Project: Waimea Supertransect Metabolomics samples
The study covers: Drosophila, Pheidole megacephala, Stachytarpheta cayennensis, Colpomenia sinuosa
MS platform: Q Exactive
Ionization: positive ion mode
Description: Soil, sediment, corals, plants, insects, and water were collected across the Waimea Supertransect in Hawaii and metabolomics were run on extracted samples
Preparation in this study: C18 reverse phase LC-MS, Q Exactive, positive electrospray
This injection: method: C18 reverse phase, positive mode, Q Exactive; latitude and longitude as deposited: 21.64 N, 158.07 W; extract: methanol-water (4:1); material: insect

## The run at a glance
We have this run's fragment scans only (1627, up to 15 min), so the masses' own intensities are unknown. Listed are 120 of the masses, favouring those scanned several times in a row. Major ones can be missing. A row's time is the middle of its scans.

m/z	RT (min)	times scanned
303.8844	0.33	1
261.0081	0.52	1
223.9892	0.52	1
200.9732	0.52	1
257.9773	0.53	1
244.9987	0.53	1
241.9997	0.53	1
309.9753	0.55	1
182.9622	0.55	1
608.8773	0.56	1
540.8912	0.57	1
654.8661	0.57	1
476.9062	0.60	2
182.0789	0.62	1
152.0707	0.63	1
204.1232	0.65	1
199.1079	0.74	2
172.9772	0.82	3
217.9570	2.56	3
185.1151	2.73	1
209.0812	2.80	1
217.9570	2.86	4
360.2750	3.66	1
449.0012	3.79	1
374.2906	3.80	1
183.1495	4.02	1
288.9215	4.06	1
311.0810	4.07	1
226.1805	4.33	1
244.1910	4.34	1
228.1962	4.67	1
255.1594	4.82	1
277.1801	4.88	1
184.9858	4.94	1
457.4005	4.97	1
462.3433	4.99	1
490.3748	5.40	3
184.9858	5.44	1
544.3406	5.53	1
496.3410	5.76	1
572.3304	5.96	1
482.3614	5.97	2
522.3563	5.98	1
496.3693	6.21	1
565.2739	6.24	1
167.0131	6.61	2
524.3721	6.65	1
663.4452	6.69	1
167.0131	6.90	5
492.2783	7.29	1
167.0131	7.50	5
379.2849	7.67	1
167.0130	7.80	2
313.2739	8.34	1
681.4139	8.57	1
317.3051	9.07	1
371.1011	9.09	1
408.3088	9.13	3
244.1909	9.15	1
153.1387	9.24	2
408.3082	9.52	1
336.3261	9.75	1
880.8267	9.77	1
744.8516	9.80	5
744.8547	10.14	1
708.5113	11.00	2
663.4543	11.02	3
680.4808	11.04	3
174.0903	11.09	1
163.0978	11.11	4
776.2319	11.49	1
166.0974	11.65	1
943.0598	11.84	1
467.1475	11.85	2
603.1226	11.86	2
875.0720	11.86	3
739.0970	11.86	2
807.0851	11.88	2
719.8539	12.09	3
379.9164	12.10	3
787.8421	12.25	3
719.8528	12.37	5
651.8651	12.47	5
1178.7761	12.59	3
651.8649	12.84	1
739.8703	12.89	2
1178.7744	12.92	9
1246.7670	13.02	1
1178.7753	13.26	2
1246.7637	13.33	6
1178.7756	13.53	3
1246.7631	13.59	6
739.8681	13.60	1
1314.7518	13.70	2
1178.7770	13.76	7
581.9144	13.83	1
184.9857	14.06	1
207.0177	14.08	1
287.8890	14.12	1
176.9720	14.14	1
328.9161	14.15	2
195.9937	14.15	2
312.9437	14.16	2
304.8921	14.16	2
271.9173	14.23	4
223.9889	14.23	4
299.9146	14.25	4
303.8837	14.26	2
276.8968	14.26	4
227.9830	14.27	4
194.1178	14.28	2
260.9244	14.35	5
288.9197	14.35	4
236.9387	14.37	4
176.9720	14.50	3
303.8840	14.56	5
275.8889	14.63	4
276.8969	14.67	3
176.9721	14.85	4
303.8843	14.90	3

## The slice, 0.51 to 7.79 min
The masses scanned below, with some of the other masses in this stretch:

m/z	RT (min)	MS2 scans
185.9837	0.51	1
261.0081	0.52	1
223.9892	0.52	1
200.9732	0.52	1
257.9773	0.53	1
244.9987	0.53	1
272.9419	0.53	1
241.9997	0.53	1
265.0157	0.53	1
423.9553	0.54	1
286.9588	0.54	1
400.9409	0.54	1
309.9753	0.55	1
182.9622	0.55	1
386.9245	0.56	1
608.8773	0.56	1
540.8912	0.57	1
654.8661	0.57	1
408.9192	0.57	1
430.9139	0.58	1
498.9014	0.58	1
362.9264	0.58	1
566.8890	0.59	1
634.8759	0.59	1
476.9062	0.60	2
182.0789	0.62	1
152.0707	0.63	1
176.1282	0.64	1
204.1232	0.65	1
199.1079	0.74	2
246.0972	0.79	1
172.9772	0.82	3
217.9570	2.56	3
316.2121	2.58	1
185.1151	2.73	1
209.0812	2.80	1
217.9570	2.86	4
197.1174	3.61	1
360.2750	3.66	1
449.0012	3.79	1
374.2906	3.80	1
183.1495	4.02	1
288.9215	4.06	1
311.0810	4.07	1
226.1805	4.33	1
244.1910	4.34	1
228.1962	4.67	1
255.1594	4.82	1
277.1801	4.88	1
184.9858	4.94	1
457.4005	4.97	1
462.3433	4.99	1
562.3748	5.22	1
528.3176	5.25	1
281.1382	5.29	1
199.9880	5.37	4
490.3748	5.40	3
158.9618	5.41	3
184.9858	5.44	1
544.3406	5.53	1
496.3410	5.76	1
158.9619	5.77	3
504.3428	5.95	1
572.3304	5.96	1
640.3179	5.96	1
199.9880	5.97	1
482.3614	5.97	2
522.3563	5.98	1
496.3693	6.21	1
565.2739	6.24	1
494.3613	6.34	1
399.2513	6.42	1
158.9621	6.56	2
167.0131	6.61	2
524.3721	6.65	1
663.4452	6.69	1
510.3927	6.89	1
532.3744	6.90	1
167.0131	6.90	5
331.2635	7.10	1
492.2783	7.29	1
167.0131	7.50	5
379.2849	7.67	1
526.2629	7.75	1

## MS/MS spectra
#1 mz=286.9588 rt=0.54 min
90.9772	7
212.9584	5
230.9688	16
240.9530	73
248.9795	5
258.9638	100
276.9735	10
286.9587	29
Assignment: Likely inorganic or metal-containing ion. Confidence 0.80.

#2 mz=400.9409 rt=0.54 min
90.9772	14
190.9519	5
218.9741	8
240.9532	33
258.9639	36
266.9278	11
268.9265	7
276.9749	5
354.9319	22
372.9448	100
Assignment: Likely inorganic or metal-containing ion. Confidence 0.80.

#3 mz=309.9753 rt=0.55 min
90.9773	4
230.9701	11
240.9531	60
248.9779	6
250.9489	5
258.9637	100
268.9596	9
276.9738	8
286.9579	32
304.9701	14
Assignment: Likely inorganic or metal-containing ion. Confidence 0.80.

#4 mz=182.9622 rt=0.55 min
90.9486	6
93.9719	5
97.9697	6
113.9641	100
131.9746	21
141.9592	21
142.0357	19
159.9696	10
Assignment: Likely inorganic or metal-containing ion. Confidence 0.80.

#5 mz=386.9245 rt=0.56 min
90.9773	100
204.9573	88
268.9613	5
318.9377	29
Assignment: Likely inorganic or metal-containing ion. Confidence 0.80.

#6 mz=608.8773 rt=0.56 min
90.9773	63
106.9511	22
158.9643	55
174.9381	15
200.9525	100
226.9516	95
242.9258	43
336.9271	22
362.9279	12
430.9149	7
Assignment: Likely inorganic or metal-containing ion. Confidence 0.80.

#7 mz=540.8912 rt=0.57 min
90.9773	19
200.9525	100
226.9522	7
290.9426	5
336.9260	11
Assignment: Likely inorganic or metal-containing ion. Confidence 0.80.

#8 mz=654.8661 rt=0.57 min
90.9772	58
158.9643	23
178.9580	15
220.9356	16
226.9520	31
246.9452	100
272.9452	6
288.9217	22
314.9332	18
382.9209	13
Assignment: Likely inorganic or metal-containing ion. Confidence 0.80.

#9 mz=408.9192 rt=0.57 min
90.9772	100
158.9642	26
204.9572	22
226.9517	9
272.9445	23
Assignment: Likely inorganic or metal-containing ion. Confidence 0.80.

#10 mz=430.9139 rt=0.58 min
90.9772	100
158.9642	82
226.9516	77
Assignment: Likely salt cluster ion. Confidence 0.84.

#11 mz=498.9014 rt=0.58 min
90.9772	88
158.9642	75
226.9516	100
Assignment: Likely salt cluster ion. Confidence 0.96.

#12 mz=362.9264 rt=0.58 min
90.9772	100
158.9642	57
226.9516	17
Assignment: Likely salt cluster ion. Confidence 0.94.

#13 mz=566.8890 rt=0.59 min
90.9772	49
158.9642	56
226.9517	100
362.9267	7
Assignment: Likely salt cluster ion. Confidence 0.80.

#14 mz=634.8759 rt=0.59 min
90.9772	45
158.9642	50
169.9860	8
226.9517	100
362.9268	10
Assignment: Likely salt cluster ion. Confidence 0.80.

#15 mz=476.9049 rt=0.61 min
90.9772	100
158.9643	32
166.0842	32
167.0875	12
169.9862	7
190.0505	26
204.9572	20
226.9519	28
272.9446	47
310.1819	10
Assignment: Likely inorganic or metal-containing ion. Confidence 0.80.

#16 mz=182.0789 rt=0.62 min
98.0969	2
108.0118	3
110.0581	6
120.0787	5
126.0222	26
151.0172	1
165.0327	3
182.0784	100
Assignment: Likely formula C7H13NO3 ([M+Na]+, ion C7H13NNaO3+).

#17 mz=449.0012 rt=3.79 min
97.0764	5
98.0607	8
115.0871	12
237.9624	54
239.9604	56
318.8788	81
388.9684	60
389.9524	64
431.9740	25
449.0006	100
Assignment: Likely inorganic or metal-containing ion. Confidence 0.65.

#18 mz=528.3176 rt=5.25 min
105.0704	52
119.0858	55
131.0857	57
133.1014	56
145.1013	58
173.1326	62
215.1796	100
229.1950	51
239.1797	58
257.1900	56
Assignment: Ion formula probably C27H46NO9+. Confidence 0.60.
Annotated peaks:
  257.1900: C18H25O+
  239.1797: C18H23+
  229.1950: C17H25+
  215.1796: C16H23+
  173.1326: C13H17+
  145.1013: C11H13+
  133.1014: C10H13+
  131.0857: C10H11+
  119.0858: C9H11+
  105.0704: C8H9+

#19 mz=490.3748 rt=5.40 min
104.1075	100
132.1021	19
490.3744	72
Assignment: [M+H]+ of C26H51NO7; probably LDGCC 16:0, CCCCCCCCCCCCCCCC(=O)OCC(O)COC(OCC[N+](C)(C)C)C(=O)[O-] or a near isomer. Confidence 0.84.
Annotated peaks:
  490.3744: C26H52NO7+ (precursor)
  132.1021: C6H14NO2+
  104.1075: C5H14NO+

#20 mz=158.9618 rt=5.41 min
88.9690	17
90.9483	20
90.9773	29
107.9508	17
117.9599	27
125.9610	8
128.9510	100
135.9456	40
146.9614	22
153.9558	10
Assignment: Likely salt cluster ion. Confidence 0.80.

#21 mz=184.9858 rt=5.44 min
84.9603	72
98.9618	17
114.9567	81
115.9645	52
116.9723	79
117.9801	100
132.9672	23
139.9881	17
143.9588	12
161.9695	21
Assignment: Likely inorganic or metal-containing ion. Confidence 0.80.

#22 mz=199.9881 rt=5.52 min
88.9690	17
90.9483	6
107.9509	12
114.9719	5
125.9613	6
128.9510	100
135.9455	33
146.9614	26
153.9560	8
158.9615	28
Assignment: Likely inorganic or metal-containing ion. Confidence 0.80.

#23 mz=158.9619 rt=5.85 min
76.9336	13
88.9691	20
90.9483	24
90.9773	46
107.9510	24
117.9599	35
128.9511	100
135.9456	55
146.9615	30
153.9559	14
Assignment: Likely salt cluster ion. Confidence 0.80.

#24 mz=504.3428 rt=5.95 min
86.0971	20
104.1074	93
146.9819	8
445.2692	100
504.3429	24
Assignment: A weak lead: LPC O-16:0, C24H52NO6P, [M+Na]+. Confidence 0.64.
Annotated peaks:
  504.3429: C24H52NNaO6P+ (precursor)
  445.2692: C21H43NaO6P+ (C3H9N lost)
  146.9819: C2H5NaO4P+
  104.1074: C5H14NO+
  86.0971: C5H12N+

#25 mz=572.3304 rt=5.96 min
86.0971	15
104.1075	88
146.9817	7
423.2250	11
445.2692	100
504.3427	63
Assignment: Not annotated.

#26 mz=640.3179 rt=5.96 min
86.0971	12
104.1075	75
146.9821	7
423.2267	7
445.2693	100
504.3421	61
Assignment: No annotation.

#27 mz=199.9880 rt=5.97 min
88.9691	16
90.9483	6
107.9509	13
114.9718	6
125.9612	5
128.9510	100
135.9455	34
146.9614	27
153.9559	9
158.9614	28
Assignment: Likely inorganic or metal-containing ion. Confidence 0.80.

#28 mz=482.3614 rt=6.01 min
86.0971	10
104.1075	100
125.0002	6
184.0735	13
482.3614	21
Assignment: Elutes with scan 24, and together they fit one molecule, C24H52NO6P, as [M+Na]+ there and [M+H]+ here. Likely the lipid LPC O-16:0 (C24H52NO6P, [M+H]+). Confidence 0.84.
Annotated peaks:
  482.3614: C24H53NO6P+ (precursor)
  184.0735: C5H15NO4P+
  125.0002: C2H6O4P+
  104.1075: C5H14NO+
  86.0971: C5H12N+

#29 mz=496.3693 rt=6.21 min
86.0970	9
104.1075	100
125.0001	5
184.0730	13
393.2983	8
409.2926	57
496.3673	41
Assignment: Unassigned.

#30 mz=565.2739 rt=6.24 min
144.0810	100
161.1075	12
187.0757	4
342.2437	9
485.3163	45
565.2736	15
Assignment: Unknown.

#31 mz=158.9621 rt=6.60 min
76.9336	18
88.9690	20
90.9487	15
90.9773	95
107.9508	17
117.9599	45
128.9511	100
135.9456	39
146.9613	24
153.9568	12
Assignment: Likely salt cluster ion. Confidence 0.80.

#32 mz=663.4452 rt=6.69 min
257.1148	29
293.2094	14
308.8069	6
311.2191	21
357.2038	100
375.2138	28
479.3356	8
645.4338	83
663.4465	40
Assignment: Likely formula C36H64O9 ([M+Na]+, ion C36H64NaO9+). A better scan would help confirm this. Confidence 0.82.
Annotated peaks:
  663.4465: C36H64NaO9+ (precursor)
  645.4338: C36H62NaO8+ (H2O lost)
  479.3356: C26H48NaO6+ (C10H16O3 lost)
  357.2038: C20H30NaO4+
  311.2191: C16H32NaO4+
  293.2094: C16H30NaO3+
  257.1148: C14H18NaO3+

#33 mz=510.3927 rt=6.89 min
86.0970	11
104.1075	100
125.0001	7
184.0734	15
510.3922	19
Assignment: Likely the lipid LPC O-18:0 (C26H56NO6P, [M+H]+). Confidence 0.77.
Annotated peaks:
  510.3922: C26H57NO6P+ (precursor)
  184.0734: C5H15NO4P+
  125.0001: C2H6O4P+
  104.1075: C5H14NO+
  86.0970: C5H12N+

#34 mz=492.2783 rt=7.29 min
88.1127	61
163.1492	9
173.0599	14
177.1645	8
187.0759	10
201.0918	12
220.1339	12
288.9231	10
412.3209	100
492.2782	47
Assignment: Ion formula probably C27H42NO5S+. Confidence 0.82. Likely class: Steroids and steroid derivatives.
Annotated peaks:
  492.2782: C27H42NO5S+ (precursor)
  412.3209: C27H42NO2+ (SO3 lost)
  220.1339: C13H18NO2+
  201.0918: C13H13O2+
  187.0759: C12H11O2+
  177.1645: C13H21+
  173.0599: C11H9O2+
  163.1492: C12H19+
  88.1127: C5H14N+

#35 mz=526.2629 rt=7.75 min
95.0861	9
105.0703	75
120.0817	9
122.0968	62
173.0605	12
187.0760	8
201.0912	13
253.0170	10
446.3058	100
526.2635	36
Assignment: Formula candidates: C30H40NO5S+, score 0.74. Top candidate: [M+H]+ of C30H39NO5S. Assuming C30H40NO5S+: fragments: 446.3058 C30H40NO2+, 253.0170 C11H9O5S+, 201.0912 C13H13O2+, 187.0760 C12H11O2+, 173.0605 C11H9O2+, 122.0968 C8H12N+, 120.0817 C8H10N+, 105.0703 C8H9+, 95.0861 C7H11+. Precursor loses SO3 to 446.3058.

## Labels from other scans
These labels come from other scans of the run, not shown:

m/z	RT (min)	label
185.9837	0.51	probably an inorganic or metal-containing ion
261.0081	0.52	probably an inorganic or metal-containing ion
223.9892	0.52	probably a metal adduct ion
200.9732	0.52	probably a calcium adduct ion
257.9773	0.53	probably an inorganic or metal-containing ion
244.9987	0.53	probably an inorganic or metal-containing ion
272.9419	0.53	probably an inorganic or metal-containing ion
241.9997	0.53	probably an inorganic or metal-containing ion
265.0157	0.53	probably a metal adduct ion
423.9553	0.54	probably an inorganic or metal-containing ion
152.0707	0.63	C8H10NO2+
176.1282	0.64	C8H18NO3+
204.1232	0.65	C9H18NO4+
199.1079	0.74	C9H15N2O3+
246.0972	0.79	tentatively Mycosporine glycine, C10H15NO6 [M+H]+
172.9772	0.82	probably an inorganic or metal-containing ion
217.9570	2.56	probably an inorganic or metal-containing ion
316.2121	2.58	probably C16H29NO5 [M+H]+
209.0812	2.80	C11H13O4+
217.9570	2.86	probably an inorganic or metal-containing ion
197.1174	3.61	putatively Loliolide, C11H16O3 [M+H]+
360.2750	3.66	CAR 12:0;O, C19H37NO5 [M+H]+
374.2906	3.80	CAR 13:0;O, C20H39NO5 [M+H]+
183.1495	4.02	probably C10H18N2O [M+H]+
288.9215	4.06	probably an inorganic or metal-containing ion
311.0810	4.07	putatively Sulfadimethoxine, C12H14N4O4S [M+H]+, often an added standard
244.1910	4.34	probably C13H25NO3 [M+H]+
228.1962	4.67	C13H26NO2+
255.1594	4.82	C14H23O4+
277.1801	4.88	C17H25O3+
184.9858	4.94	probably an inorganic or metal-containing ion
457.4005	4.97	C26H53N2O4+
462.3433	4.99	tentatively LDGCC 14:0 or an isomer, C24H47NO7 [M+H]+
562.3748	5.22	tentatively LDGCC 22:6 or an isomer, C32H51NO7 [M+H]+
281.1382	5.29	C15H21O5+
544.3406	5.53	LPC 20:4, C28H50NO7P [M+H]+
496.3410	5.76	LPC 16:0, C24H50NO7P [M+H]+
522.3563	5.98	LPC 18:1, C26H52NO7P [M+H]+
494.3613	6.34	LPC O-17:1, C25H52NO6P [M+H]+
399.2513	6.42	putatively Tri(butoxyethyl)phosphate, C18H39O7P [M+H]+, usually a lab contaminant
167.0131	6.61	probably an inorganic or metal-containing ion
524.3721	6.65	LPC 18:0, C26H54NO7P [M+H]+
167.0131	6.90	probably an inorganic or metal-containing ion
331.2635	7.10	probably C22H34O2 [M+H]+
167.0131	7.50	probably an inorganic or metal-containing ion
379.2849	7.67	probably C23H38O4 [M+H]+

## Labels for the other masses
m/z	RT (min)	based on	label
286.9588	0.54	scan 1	probably an inorganic or metal-containing ion
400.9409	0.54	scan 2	probably an inorganic or metal-containing ion
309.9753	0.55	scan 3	probably an inorganic or metal-containing ion
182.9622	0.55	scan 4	probably an inorganic or metal-containing ion
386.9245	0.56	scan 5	probably an inorganic or metal-containing ion
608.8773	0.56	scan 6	probably an inorganic or metal-containing ion
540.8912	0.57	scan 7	probably an inorganic or metal-containing ion
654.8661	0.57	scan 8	probably an inorganic or metal-containing ion
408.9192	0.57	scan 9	probably an inorganic or metal-containing ion
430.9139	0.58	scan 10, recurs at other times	probably a salt cluster ion (perhaps background, or a peak's tail)
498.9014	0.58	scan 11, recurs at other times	probably a salt cluster ion (perhaps background, or a peak's tail)
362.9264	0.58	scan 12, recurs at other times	probably a salt cluster ion (perhaps background, or a peak's tail)
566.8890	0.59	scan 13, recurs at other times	probably a salt cluster ion (perhaps background, or a peak's tail)
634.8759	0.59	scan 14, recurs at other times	probably a salt cluster ion (perhaps background, or a peak's tail)
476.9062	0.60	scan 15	probably an inorganic or metal-containing ion
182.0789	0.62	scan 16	probably C7H13NO3 [M+Na]+
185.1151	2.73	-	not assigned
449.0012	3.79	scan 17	probably an inorganic or metal-containing ion
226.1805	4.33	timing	probably [M+H-H2O]+ of the molecule that gives 244.1910 (C13H25NO3)
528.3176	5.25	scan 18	tentatively C27H46NO9+
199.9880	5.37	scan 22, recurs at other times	probably an inorganic or metal-containing ion (perhaps background, or a peak's tail)
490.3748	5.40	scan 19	likely LDGCC 16:0 or an isomer, C26H51NO7 [M+H]+
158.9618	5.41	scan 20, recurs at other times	probably a salt cluster ion (perhaps background, or a peak's tail)
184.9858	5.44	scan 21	probably an inorganic or metal-containing ion
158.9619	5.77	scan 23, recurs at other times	probably a salt cluster ion (perhaps background, or a peak's tail)
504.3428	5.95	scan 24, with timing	probably [M+Na]+ of the molecule that gives 482.3614 (likely LPC O-16:0)
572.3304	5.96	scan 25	not assigned
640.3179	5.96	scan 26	not assigned
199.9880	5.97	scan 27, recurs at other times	probably an inorganic or metal-containing ion (perhaps background, or a peak's tail)
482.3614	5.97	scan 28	likely LPC O-16:0, C24H52NO6P [M+H]+
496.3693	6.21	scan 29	not assigned
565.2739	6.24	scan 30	not assigned
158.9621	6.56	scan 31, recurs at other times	probably a salt cluster ion (perhaps background, or a peak's tail)
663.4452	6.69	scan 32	probably C36H64O9 [M+Na]+
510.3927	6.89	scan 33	likely LPC O-18:0, C26H56NO6P [M+H]+
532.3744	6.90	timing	probably [M+Na]+ of the molecule that gives 510.3927 (likely LPC O-18:0)
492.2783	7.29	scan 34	tentatively C27H42NO5S+
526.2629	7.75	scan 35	not assigned

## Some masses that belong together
- At 4.34 min, 2 masses probably come from one molecule, C13H25NO3: 244.1910 [M+H]+ and 226.1805 [M+H-H2O]+.
- At 5.97 min, 2 masses probably come from one molecule, likely LPC O-16:0 (C24H52NO6P): 482.3614 [M+H]+ and 504.3428 [M+Na]+.
- At 6.89 min, 2 masses probably come from one molecule, likely LPC O-18:0 (C26H56NO6P): 510.3927 [M+H]+ and 532.3744 [M+Na]+.